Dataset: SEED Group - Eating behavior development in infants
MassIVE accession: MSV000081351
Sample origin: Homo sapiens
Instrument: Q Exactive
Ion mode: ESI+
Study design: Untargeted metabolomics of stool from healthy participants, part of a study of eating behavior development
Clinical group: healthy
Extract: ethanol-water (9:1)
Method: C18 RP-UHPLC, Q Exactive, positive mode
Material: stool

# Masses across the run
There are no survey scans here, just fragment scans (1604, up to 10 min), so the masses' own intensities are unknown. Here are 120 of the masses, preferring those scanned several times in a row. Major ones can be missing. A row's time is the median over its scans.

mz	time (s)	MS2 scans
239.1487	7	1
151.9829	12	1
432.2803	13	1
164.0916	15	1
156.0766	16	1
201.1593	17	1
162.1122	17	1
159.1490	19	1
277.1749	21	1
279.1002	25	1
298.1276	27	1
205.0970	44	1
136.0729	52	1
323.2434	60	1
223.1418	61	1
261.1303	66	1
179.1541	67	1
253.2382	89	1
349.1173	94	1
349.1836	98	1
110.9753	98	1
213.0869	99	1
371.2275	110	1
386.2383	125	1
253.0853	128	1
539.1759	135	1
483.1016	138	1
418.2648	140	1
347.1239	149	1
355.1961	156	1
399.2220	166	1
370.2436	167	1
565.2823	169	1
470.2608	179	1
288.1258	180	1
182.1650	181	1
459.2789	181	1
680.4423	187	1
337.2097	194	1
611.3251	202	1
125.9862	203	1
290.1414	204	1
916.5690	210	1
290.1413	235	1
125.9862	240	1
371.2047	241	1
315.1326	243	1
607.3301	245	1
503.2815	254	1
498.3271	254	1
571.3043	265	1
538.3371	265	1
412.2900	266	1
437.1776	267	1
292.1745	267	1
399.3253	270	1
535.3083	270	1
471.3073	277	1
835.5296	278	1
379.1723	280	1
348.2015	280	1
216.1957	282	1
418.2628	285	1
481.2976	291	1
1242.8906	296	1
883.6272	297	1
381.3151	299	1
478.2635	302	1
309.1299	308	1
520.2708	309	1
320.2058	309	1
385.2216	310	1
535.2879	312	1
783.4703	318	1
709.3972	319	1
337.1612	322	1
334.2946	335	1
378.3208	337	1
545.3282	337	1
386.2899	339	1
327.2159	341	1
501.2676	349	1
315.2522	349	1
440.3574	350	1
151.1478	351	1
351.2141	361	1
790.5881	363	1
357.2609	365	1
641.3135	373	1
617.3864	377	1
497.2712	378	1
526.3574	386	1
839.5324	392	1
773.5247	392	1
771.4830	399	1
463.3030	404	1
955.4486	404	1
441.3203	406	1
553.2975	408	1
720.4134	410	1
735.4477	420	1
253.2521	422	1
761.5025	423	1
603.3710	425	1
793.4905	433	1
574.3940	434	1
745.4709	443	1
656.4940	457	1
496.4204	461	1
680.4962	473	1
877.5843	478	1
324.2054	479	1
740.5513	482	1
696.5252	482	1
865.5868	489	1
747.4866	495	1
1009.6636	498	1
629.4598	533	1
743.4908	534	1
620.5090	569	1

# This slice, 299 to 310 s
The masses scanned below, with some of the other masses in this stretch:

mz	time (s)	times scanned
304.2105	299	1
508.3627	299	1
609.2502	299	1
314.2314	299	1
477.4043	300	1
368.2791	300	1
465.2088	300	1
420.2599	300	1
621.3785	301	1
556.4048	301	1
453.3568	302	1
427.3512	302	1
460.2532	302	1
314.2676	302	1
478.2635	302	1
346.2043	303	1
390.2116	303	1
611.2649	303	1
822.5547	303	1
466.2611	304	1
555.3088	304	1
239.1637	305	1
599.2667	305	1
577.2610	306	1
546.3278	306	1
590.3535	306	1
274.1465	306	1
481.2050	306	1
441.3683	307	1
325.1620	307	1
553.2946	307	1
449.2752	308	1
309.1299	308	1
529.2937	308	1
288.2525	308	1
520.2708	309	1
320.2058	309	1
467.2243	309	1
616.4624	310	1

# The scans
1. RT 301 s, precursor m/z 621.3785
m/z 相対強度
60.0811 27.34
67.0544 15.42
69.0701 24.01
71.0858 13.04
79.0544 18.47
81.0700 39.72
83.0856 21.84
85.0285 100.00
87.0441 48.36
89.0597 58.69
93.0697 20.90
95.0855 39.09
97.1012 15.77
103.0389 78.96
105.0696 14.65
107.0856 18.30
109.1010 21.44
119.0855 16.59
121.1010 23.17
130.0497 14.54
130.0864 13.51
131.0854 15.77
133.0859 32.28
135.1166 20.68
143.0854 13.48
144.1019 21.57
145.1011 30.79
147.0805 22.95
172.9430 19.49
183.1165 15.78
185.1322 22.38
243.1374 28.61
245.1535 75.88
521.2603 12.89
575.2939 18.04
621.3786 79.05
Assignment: Fragments with one fitting formula: 145.1011 C11H13+, 144.1019 C7H14NO2+, 143.0854 C11H11+, 135.1166 C10H15+, 131.0854 C10H11+, 130.0864 C6H12NO2+, 130.0497 C5H8NO3+, 121.1010 C9H13+, 119.0855 C9H11+, 109.1010 C8H13+, 107.0856 C8H11+, 105.0696 C8H9+, 103.0389 C4H7O3+, 97.1012 C7H13+, 95.0855 C7H11+, 93.0697 C7H9+, 89.0597 C4H9O2+, 87.0441 C4H7O2+, 85.0285 C4H5O2+, 83.0856 C6H11+, 81.0700 C6H9+, 79.0544 C6H7+, 71.0858 C5H11+, 69.0701 C5H9+, 67.0544 C5H7+, 60.0811 C3H10N+. Commonly read as 89.0597 (polyethylene glycol unit), 85.0285 (the acylcarnitine marker), though other structures fit.

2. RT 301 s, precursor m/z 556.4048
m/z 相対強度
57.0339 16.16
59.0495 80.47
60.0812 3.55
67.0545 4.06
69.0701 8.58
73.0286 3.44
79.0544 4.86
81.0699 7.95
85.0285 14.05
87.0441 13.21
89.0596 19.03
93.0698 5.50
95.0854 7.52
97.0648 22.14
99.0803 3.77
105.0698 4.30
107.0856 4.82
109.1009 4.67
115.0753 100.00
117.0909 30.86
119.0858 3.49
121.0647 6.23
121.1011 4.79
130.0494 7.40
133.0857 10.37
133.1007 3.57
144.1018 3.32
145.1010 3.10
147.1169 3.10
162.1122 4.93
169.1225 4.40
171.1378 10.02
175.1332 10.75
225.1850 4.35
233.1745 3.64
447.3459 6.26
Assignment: Ion C27H58NO10+, likely [M+NH4]+ of C27H54O10; structure open. (p = 0.88). Likely class: Organooxygen compounds.
Assigned peaks:
- 225.1850 = C14H25O2+
- 175.1332 = C9H19O3+
- 171.1378 = C10H19O2+
- 169.1225 = C10H17O2+
- 162.1122 = C7H16NO3+
- 121.1011 = C9H13+
- 121.0647 = C8H9O+
- 117.0909 = C6H13O2+
- 115.0753 = C6H11O2+
- 109.1009 = C8H13+
- 107.0856 = C8H11+
- 105.0698 = C8H9+
- 97.0648 = C6H9O+
- 95.0854 = C7H11+
- 93.0698 = C7H9+
- 89.0596 = C4H9O2+
- 87.0441 = C4H7O2+
- 85.0285 = C4H5O2+
- 81.0699 = C6H9+
- 79.0544 = C6H7+
- 69.0701 = C5H9+
- 67.0545 = C5H7+
- 59.0495 = C3H7O+
- 57.0339 = C3H5O+
Candidates for C27H54O10 [M+NH4]+, with the chance of each:
- CC(O)COC(C)COC(C)COC(C)COC(C)COC(C)COC(C)COC(C)COCC1CO1 (in silico), p=0.11
- CC(CO)OCC(C)OCC(C)OCC(C)OCC(C)OCC(C)OCC(C)OCC(C)OCC1CO1 (in silico), p=0.03
- not listed, p=0.86

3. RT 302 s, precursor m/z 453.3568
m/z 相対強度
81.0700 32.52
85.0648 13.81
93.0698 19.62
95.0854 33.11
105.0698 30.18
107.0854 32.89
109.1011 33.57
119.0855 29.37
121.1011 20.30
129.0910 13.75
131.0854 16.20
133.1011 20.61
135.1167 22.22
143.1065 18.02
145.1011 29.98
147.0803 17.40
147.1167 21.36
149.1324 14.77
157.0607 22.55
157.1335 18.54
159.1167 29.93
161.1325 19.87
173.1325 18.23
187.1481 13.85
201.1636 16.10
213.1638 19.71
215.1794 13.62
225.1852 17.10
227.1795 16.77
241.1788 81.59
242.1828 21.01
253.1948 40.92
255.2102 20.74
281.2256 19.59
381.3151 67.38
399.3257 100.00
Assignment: [M+H]+ of C27H48O5; a weak lead is 5beta-cholestane-3alpha,7alpha,12alpha,24,26-pentol, CC(CO)C(O)CCC(C)C1CCC2C3C(O)CC4CC(O)CCC4(C)C3CC(O)C12C or something close to it. (p = 0.69). Likely class: Steroids and steroid derivatives.
Assigned peaks:
- 399.3257 = C27H43O2+ (3 H2O lost)
- 381.3151 = C27H41O+
- 241.1788 = C14H25O3+
- 227.1795 = C17H23+
- 225.1852 = C14H25O2+
- 215.1794 = C16H23+
- 213.1638 = C16H21+
- 201.1636 = C15H21+
- 187.1481 = C14H19+
- 173.1325 = C13H17+
- 161.1325 = C12H17+
- 159.1167 = C12H15+
- 149.1324 = C11H17+
- 147.1167 = C11H15+
- 147.0803 = C10H11O+
- 145.1011 = C11H13+
- 143.1065 = C8H15O2+
- 135.1167 = C10H15+
- 131.0854 = C10H11+
- 129.0910 = C7H13O2+
- 121.1011 = C9H13+
- 119.0855 = C9H11+
- 109.1011 = C8H13+
- 107.0854 = C8H11+
- 105.0698 = C8H9+
- 95.0854 = C7H11+
- 93.0698 = C7H9+
- 85.0648 = C5H9O+
- 81.0700 = C6H9+

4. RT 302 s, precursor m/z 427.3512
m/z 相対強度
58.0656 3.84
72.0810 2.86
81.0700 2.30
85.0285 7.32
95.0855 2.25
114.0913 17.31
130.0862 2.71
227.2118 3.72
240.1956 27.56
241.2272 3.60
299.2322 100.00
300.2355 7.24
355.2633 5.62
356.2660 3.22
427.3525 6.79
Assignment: Candidate ion formulas, none certain: C24H47N2O4+, score 0.28. Fragments with one fitting formula: 114.0913 C6H12NO+, 85.0285 C4H5O2+.

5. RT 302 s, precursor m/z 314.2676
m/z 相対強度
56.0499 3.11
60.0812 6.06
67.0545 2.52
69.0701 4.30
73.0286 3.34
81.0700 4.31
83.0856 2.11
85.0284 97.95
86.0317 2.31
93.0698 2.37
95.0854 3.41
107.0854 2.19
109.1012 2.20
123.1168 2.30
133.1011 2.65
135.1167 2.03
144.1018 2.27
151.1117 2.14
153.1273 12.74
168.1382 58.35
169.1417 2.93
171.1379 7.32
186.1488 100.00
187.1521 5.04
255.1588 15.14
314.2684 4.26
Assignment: Ion formula probably C18H36NO3+. (p = 0.66).
Assigned peaks:
- 314.2684 = C18H36NO3+ (precursor)
- 186.1488 = C10H20NO2+ (C8H16O lost)
- 171.1379 = C10H19O2+ (C8H17NO lost)
- 168.1382 = C10H18NO+ (C8H18O2 lost)
- 153.1273 = C10H17O+ (C8H19NO2 lost)
- 85.0284 = C4H5O2+
- 81.0700 = C6H9+
- 69.0701 = C5H9+
- 60.0812 = C3H10N+

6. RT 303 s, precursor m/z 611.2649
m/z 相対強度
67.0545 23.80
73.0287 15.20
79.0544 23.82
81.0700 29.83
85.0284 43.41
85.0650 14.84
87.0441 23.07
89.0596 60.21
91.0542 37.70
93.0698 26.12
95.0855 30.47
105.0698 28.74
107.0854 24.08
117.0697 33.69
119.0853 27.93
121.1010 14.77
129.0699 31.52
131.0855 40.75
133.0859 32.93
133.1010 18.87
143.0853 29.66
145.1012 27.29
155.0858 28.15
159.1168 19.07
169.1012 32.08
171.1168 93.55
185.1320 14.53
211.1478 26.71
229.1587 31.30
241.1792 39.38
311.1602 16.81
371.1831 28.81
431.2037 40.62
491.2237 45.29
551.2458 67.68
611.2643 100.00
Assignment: Ion formula probably C28H44NaO13+. (p = 0.59).
Assigned peaks:
- 611.2643 = C28H44NaO13+ (precursor)
- 551.2458 = C26H40NaO11+ (C2H4O2 lost)
- 491.2237 = C24H36NaO9+ (C4H8O4 lost)
- 431.2037 = C22H32NaO7+ (C6H12O6 lost)
- 371.1831 = C20H28NaO5+
- 241.1792 = C14H25O3+
- 229.1587 = C16H21O+
- 211.1478 = C16H19+
- 185.1320 = C14H17+
- 171.1168 = C13H15+
- 169.1012 = C13H13+
- 159.1168 = C12H15+
- 155.0858 = C12H11+
- 145.1012 = C11H13+
- 143.0853 = C11H11+
- 131.0855 = C10H11+
- 129.0699 = C10H9+
- 121.1010 = C9H13+
- 119.0853 = C9H11+
- 117.0697 = C9H9+
- 107.0854 = C8H11+
- 105.0698 = C8H9+
- 95.0855 = C7H11+
- 93.0698 = C7H9+
- 91.0542 = C7H7+
- 89.0596 = C4H9O2+
- 87.0441 = C4H7O2+
- 85.0650 = C5H9O+
- 85.0284 = C4H5O2+
- 81.0700 = C6H9+
- 79.0544 = C6H7+
- 73.0287 = C3H5O2+
- 67.0545 = C5H7+

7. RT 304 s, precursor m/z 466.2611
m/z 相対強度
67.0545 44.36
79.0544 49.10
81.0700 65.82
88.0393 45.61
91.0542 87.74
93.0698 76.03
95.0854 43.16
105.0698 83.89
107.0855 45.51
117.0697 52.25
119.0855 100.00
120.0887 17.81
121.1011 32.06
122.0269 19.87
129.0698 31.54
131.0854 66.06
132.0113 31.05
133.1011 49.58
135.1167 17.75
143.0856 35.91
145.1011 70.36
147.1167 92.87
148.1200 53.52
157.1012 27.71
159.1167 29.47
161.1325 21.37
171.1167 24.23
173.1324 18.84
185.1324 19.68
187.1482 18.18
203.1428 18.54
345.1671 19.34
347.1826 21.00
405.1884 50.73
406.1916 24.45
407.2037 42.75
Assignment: Candidate ion formulas, none certain: C25H40NO5S+, score 0.66. Under C25H40NO5S+: assigned product ions: 347.1826 C24H27S+, 203.1428 C14H19O+, 187.1482 C14H19+, 185.1324 C14H17+, 173.1324 C13H17+, 171.1167 C13H15+, 161.1325 C12H17+, 159.1167 C12H15+, 157.1012 C12H13+, 147.1167 C11H15+, 145.1011 C11H13+, 143.0856 C11H11+, 135.1167 C10H15+, 132.0113 C4H6NO2S+, 131.0854 C10H11+, 129.0698 C10H9+, 122.0269 C3H8NO2S+, 121.1011 C9H13+, 119.0855 C9H11+, 117.0697 C9H9+, 107.0855 C8H11+, 105.0698 C8H9+, 95.0854 C7H11+, 93.0698 C7H9+, 91.0542 C7H7+, 88.0393 C3H6NO2+, 81.0700 C6H9+, 79.0544 C6H7+, 67.0545 C5H7+.

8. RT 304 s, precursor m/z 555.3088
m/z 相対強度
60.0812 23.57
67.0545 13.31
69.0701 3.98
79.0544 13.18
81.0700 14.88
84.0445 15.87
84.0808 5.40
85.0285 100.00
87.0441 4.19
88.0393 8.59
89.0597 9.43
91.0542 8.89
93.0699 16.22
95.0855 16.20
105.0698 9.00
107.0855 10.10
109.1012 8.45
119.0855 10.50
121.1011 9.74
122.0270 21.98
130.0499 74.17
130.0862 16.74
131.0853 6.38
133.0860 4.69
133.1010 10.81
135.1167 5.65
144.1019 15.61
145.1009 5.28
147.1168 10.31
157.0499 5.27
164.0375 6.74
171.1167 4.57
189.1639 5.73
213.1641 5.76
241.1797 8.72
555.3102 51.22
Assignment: Candidate ion formulas, none certain: C28H47N2O7S+, score 0.59. Under C28H47N2O7S+: peaks explained: 241.1797 C14H25O3+, 213.1641 C16H21+, 189.1639 C14H21+, 171.1167 C13H15+, 164.0375 C5H10NO3S+, 157.0499 C7H9O4+, 147.1168 C11H15+, 145.1009 C11H13+, 144.1019 C7H14NO2+, 135.1167 C10H15+, 131.0853 C10H11+, 130.0862 C6H12NO2+, 130.0499 C5H8NO3+, 122.0270 C3H8NO2S+, 121.1011 C9H13+, 119.0855 C9H11+, 109.1012 C8H13+, 107.0855 C8H11+, 105.0698 C8H9+, 95.0855 C7H11+, 93.0699 C7H9+, 91.0542 C7H7+, 88.0393 C3H6NO2+, 87.0441 C4H7O2+, 85.0285 C4H5O2+, 84.0808 C5H10N+, 84.0445 C4H6NO+, 81.0700 C6H9+, 79.0544 C6H7+, 67.0545 C5H7+, 60.0812 C3H10N+.

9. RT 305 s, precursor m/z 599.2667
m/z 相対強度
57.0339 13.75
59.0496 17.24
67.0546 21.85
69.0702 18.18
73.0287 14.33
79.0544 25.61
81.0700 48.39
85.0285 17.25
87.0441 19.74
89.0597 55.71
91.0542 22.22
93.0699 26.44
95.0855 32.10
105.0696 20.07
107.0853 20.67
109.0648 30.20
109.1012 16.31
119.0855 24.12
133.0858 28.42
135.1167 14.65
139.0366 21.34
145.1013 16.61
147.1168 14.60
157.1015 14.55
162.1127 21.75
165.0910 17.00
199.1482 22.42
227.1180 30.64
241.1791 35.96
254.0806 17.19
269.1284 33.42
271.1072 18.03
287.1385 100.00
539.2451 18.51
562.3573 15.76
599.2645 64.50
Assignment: Ion C27H44NaO13+, likely [M+Na]+ of C27H44O13; structure open. This ion alone may not settle the call. (p = 0.86).
Assigned peaks:
- 599.2645 = C27H44NaO13+ (precursor)
- 539.2451 = C25H40NaO11+ (C2H4O2 lost)
- 241.1791 = C14H25O3+
- 199.1482 = C15H19+
- 165.0910 = C10H13O2+
- 157.1015 = C12H13+
- 147.1168 = C11H15+
- 145.1013 = C11H13+
- 139.0366 = C5H8NaO3+
- 135.1167 = C10H15+
- 119.0855 = C9H11+
- 109.1012 = C8H13+
- 109.0648 = C7H9O+
- 107.0853 = C8H11+
- 105.0696 = C8H9+
- 95.0855 = C7H11+
- 93.0699 = C7H9+
- 91.0542 = C7H7+
- 89.0597 = C4H9O2+
- 87.0441 = C4H7O2+
- 85.0285 = C4H5O2+
- 81.0700 = C6H9+
- 79.0544 = C6H7+
- 73.0287 = C3H5O2+
- 69.0702 = C5H9+
- 67.0546 = C5H7+
- 59.0496 = C3H7O+
- 57.0339 = C3H5O+

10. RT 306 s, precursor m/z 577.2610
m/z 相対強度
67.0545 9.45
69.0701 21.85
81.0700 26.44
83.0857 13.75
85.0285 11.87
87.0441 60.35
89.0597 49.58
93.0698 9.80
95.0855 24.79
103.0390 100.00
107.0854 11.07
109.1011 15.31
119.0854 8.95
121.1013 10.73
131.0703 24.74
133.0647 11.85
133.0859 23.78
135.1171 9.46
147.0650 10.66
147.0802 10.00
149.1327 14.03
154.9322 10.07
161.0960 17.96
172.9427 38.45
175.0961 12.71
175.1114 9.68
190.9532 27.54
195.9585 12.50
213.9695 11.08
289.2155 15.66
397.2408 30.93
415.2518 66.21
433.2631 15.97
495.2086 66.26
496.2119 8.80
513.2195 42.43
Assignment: Fragments with one fitting formula: 149.1327 C11H17+, 135.1171 C10H15+, 131.0703 C6H11O3+, 121.1013 C9H13+, 119.0854 C9H11+, 109.1011 C8H13+, 107.0854 C8H11+, 103.0390 C4H7O3+, 95.0855 C7H11+, 93.0698 C7H9+, 89.0597 C4H9O2+, 87.0441 C4H7O2+, 85.0285 C4H5O2+, 83.0857 C6H11+, 81.0700 C6H9+, 69.0701 C5H9+, 67.0545 C5H7+. Commonly read as 89.0597 (polyethylene glycol unit), though other structures fit.

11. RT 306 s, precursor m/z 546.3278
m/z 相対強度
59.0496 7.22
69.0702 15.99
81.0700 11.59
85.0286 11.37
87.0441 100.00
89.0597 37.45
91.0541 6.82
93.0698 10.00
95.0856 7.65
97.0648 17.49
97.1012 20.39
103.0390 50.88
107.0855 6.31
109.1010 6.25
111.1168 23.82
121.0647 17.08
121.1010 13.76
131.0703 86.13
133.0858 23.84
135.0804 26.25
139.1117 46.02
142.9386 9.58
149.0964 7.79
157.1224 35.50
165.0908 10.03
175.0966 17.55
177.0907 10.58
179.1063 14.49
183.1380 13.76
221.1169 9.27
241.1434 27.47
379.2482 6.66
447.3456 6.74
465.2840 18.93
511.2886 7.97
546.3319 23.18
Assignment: Ion C27H48NO10+, likely [M+NH4]+ of C27H44O10; structure open. (p = 0.97).
Assigned peaks:
- 546.3319 = C27H48NO10+ (precursor)
- 511.2886 = C27H43O9+ (H2O + NH3 lost)
- 465.2840 = C26H41O7+
- 379.2482 = C22H35O5+ (C5H13NO5 lost)
- 241.1434 = C13H21O4+
- 221.1169 = C13H17O3+
- 183.1380 = C11H19O2+
- 179.1063 = C11H15O2+
- 177.0907 = C11H13O2+
- 175.0966 = C8H15O4+
- 165.0908 = C10H13O2+
- 157.1224 = C9H17O2+
- 149.0964 = C10H13O+
- 139.1117 = C9H15O+
- 135.0804 = C9H11O+
- 131.0703 = C6H11O3+
- 121.1010 = C9H13+
- 121.0647 = C8H9O+
- 111.1168 = C8H15+
- 109.1010 = C8H13+
- 107.0855 = C8H11+
- 103.0390 = C4H7O3+
- 97.1012 = C7H13+
- 97.0648 = C6H9O+
- 95.0856 = C7H11+
- 93.0698 = C7H9+
- 91.0541 = C7H7+
- 89.0597 = C4H9O2+
- 87.0441 = C4H7O2+
- 85.0286 = C4H5O2+
- 81.0700 = C6H9+
- 69.0702 = C5H9+
- 59.0496 = C3H7O+

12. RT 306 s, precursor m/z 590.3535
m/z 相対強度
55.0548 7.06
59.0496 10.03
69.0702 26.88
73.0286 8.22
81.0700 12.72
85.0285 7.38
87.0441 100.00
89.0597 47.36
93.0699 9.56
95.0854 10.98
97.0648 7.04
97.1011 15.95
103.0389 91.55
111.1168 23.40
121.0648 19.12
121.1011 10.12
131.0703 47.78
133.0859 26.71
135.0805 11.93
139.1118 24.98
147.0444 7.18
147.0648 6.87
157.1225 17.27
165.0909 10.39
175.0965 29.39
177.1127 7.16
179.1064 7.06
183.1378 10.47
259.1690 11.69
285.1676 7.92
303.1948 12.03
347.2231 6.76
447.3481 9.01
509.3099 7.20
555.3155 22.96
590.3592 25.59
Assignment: Ion C29H52NO11+, likely [M+NH4]+ of C29H48O11; structure open. (p = 0.96).
Assigned peaks:
- 590.3592 = C29H52NO11+ (precursor)
- 555.3155 = C29H47O10+ (H2O + NH3 lost)
- 509.3099 = C28H45O8+
- 447.3481 = C28H47O4+ (CH5NO7 lost)
- 303.1948 = C19H27O3+
- 259.1690 = C17H23O2+
- 183.1378 = C11H19O2+
- 179.1064 = C11H15O2+
- 177.1127 = C8H17O4+
- 175.0965 = C8H15O4+
- 165.0909 = C10H13O2+
- 157.1225 = C9H17O2+
- 147.0648 = C6H11O4+
- 147.0444 = C9H7O2+
- 139.1118 = C9H15O+
- 135.0805 = C9H11O+
- 131.0703 = C6H11O3+
- 121.1011 = C9H13+
- 121.0648 = C8H9O+
- 111.1168 = C8H15+
- 103.0389 = C4H7O3+
- 97.1011 = C7H13+
- 97.0648 = C6H9O+
- 95.0854 = C7H11+
- 93.0699 = C7H9+
- 89.0597 = C4H9O2+
- 87.0441 = C4H7O2+
- 85.0285 = C4H5O2+
- 81.0700 = C6H9+
- 73.0286 = C3H5O2+
- 69.0702 = C5H9+
- 59.0496 = C3H7O+
- 55.0548 = C4H7+

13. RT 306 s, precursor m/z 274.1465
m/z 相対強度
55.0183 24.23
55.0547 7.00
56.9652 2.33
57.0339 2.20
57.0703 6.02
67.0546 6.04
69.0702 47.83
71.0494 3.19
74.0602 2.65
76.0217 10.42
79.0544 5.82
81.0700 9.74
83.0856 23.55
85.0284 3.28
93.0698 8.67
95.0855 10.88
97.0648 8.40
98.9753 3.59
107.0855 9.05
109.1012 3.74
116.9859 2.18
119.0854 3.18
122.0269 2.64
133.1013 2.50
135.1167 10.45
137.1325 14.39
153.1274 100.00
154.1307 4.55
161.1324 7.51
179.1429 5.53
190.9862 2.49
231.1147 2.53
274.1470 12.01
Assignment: Ion C13H24NO3S+, likely [M+H]+ of C13H23NO3S; structure open. (p = 0.78). Likely class: Carboxylic acids and derivatives.
Assigned peaks:
- 274.1470 = C13H24NO3S+ (precursor)
- 179.1429 = C12H19O+ (CH5NO2S lost)
- 161.1324 = C12H17+
- 153.1274 = C10H17O+ (C3H7NO2S lost)
- 137.1325 = C10H17+ (C3H7NO3S lost)
- 135.1167 = C10H15+ (C3H9NO3S lost)
- 107.0855 = C8H11+ (C5H13NO3S lost)
- 97.0648 = C6H9O+ (C7H15NO2S lost)
- 95.0855 = C7H11+ (C6H13NO3S lost)
- 93.0698 = C7H9+ (C6H15NO3S lost)
- 83.0856 = C6H11+ (C7H13NO3S lost)
- 81.0700 = C6H9+ (C7H15NO3S lost)
- 79.0544 = C6H7+ (C7H17NO3S lost)
- 76.0217 = C2H6NS+ (C11H18O3 lost)
- 69.0702 = C5H9+
- 67.0546 = C5H7+
- 57.0703 = C4H9+
- 55.0547 = C4H7+
- 55.0183 = C3H3O+

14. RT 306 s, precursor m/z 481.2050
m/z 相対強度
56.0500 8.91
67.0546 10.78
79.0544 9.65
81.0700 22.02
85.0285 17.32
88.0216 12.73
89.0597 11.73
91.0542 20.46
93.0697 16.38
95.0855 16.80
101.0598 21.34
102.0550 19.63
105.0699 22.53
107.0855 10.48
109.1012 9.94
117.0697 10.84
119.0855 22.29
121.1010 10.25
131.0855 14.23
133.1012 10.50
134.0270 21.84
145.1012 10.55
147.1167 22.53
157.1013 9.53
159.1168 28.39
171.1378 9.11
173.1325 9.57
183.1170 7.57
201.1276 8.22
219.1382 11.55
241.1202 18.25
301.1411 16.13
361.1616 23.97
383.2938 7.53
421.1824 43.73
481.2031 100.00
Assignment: Ion C22H34NaO10+, likely [M+Na]+ of C22H34O10; structure open. (p = 0.81).
Assigned peaks:
- 481.2031 = C22H34NaO10+ (precursor)
- 421.1824 = C20H30NaO8+ (C2H4O2 lost)
- 361.1616 = C18H26NaO6+ (C4H8O4 lost)
- 301.1411 = C16H22NaO4+ (C6H12O6 lost)
- 241.1202 = C14H18NaO2+
- 219.1382 = C14H19O2+
- 201.1276 = C14H17O+
- 183.1170 = C14H15+
- 173.1325 = C13H17+
- 171.1378 = C10H19O2+
- 159.1168 = C12H15+
- 157.1013 = C12H13+
- 147.1167 = C11H15+
- 145.1012 = C11H13+
- 131.0855 = C10H11+
- 121.1010 = C9H13+
- 119.0855 = C9H11+
- 117.0697 = C9H9+
- 109.1012 = C8H13+
- 107.0855 = C8H11+
- 105.0699 = C8H9+
- 101.0598 = C5H9O2+
- 95.0855 = C7H11+
- 93.0697 = C7H9+
- 91.0542 = C7H7+
- 89.0597 = C4H9O2+
- 85.0285 = C4H5O2+
- 81.0700 = C6H9+
- 79.0544 = C6H7+
- 67.0546 = C5H7+

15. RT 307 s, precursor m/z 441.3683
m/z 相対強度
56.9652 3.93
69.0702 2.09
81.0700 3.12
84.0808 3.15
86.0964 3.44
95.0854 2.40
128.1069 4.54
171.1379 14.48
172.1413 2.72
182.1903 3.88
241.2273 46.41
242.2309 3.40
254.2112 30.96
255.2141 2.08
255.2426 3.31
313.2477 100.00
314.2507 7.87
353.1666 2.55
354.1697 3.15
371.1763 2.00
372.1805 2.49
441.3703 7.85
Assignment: Ion formula probably C25H49N2O4+. (p = 0.51).
Assigned peaks:
- 441.3703 = C25H49N2O4+ (precursor)
- 313.2477 = C17H33N2O3+ (C8H16O lost)
- 254.2112 = C15H28NO2+ (C10H21NO2 lost)
- 241.2273 = C14H29N2O+
- 171.1379 = C10H19O2+
- 128.1069 = C7H14NO+

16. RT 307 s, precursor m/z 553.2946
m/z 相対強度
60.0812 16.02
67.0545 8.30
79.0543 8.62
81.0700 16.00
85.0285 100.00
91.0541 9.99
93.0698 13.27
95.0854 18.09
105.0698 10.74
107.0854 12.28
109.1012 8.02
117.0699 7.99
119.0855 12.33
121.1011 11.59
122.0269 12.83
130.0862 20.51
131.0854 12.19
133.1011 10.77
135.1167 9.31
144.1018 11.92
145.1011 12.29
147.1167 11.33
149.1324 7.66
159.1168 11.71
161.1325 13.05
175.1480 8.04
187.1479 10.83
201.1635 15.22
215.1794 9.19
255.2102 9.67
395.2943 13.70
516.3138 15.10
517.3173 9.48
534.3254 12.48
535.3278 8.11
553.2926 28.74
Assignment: Candidate ion formulas, none certain: C28H45N2O7S+, score 0.18. Fragments with one fitting formula: 161.1325 C12H17+, 159.1168 C12H15+, 149.1324 C11H17+, 147.1167 C11H15+, 145.1011 C11H13+, 144.1018 C7H14NO2+, 135.1167 C10H15+, 131.0854 C10H11+, 130.0862 C6H12NO2+, 121.1011 C9H13+, 119.0855 C9H11+, 117.0699 C9H9+, 109.1012 C8H13+, 107.0854 C8H11+, 105.0698 C8H9+, 95.0854 C7H11+, 93.0698 C7H9+, 91.0541 C7H7+, 85.0285 C4H5O2+, 81.0700 C6H9+, 79.0543 C6H7+, 67.0545 C5H7+, 60.0812 C3H10N+. Commonly read as 85.0285 (the acylcarnitine marker), though other structures fit.

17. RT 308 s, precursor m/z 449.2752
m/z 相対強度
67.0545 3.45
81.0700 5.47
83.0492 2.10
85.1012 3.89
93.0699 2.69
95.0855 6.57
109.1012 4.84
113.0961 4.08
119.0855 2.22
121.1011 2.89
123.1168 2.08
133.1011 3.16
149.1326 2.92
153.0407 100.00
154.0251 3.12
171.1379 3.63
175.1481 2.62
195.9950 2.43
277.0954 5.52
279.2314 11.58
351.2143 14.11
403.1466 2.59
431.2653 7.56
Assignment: Candidate ion formulas, none certain: C23H37N4O5+, score 0.66. Top candidate: [M+H]+ of C23H36N4O5. Under C23H37N4O5+: fragments: 431.2653 C23H35N4O4+, 279.2314 C18H31O2+, 153.0407 C5H5N4O2+, 113.0961 C7H13O+, 109.1012 C8H13+, 95.0855 C7H11+, 81.0700 C6H9+.

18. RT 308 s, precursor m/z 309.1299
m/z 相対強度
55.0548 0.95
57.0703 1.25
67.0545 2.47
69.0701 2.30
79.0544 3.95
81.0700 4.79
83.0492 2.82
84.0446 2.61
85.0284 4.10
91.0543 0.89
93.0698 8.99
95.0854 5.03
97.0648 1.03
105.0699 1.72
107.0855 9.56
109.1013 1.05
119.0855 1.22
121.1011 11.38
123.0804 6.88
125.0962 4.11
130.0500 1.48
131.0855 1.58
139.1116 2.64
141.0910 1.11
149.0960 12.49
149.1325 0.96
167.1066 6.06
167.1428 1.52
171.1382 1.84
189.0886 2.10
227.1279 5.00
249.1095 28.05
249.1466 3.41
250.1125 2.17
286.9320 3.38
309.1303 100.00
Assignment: Ion C14H22NaO6+, likely [M+Na]+ of C14H22O6; structure open. (p = 0.71).
Assigned peaks:
- 309.1303 = C14H22NaO6+ (precursor)
- 249.1095 = C12H18NaO4+ (C2H4O2 lost)
- 227.1279 = C12H19O4+ (C2H3NaO2 lost)
- 189.0886 = C10H14NaO2+ (C4H8O4 lost)
- 171.1382 = C10H19O2+ (C4H3NaO4 lost)
- 167.1428 = C11H19O+ (C3H3NaO5 lost)
- 167.1066 = C10H15O2+ (C4H7NaO4 lost)
- 149.0960 = C10H13O+ (C4H9NaO5 lost)
- 139.1116 = C9H15O+ (C5H7NaO5 lost)
- 131.0855 = C10H11+
- 125.0962 = C8H13O+ (C6H9NaO5 lost)
- 123.0804 = C8H11O+ (C6H11NaO5 lost)
- 121.1011 = C9H13+ (C5H9NaO6 lost)
- 119.0855 = C9H11+ (C5H11NaO6 lost)
- 107.0855 = C8H11+
- 105.0699 = C8H9+
- 95.0854 = C7H11+
- 93.0698 = C7H9+
- 85.0284 = C4H5O2+
- 83.0492 = C5H7O+
- 81.0700 = C6H9+
- 79.0544 = C6H7+
- 69.0701 = C5H9+
- 67.0545 = C5H7+
- 57.0703 = C4H9+

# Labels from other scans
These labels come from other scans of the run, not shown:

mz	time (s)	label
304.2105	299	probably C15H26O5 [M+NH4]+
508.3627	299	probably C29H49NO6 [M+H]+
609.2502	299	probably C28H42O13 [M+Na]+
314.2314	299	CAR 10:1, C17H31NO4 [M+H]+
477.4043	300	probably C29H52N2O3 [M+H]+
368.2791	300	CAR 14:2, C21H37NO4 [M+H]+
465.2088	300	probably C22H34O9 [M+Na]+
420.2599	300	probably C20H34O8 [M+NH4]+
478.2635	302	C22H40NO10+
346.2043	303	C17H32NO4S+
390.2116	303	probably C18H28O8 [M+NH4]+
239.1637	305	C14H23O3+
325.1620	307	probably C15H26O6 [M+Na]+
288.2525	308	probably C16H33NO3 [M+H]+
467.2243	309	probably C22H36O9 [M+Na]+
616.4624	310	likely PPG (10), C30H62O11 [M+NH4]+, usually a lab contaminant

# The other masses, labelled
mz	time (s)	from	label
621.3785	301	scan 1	no label
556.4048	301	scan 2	probably C27H54O10 [M+NH4]+
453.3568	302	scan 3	tentatively 5beta-cholestane-3alpha,7alpha,12alpha,24,26-pentol or an isomer, C27H48O5 [M+H]+
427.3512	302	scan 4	no label
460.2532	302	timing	probably [M+NH4]+ of the molecule that gives 465.2088 (C22H34O9)
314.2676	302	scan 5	tentatively C18H36NO3+
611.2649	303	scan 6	tentatively C28H44NaO13+
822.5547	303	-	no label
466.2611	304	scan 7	no label
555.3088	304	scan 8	no label
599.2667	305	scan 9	probably C27H44O13 [M+Na]+
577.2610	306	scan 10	no label
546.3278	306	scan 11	probably C27H44O10 [M+NH4]+
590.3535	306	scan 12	probably C29H48O11 [M+NH4]+
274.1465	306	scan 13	probably C13H23NO3S [M+H]+
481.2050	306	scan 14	probably C22H34O10 [M+Na]+
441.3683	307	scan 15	tentatively C25H49N2O4+
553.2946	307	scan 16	no label
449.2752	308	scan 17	no label
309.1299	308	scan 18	probably C14H22O6 [M+Na]+
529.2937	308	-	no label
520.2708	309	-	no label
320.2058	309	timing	probably [M+NH4]+ of the molecule that gives 325.1620 (C15H26O6)

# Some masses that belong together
- At 300 s, 2 masses probably come from one molecule, C22H34O9: 465.2088 [M+Na]+ and 460.2532 [M+NH4]+.
- At 307 s, 2 masses probably come from one molecule, C15H26O6: 325.1620 [M+Na]+ and 320.2058 [M+NH4]+.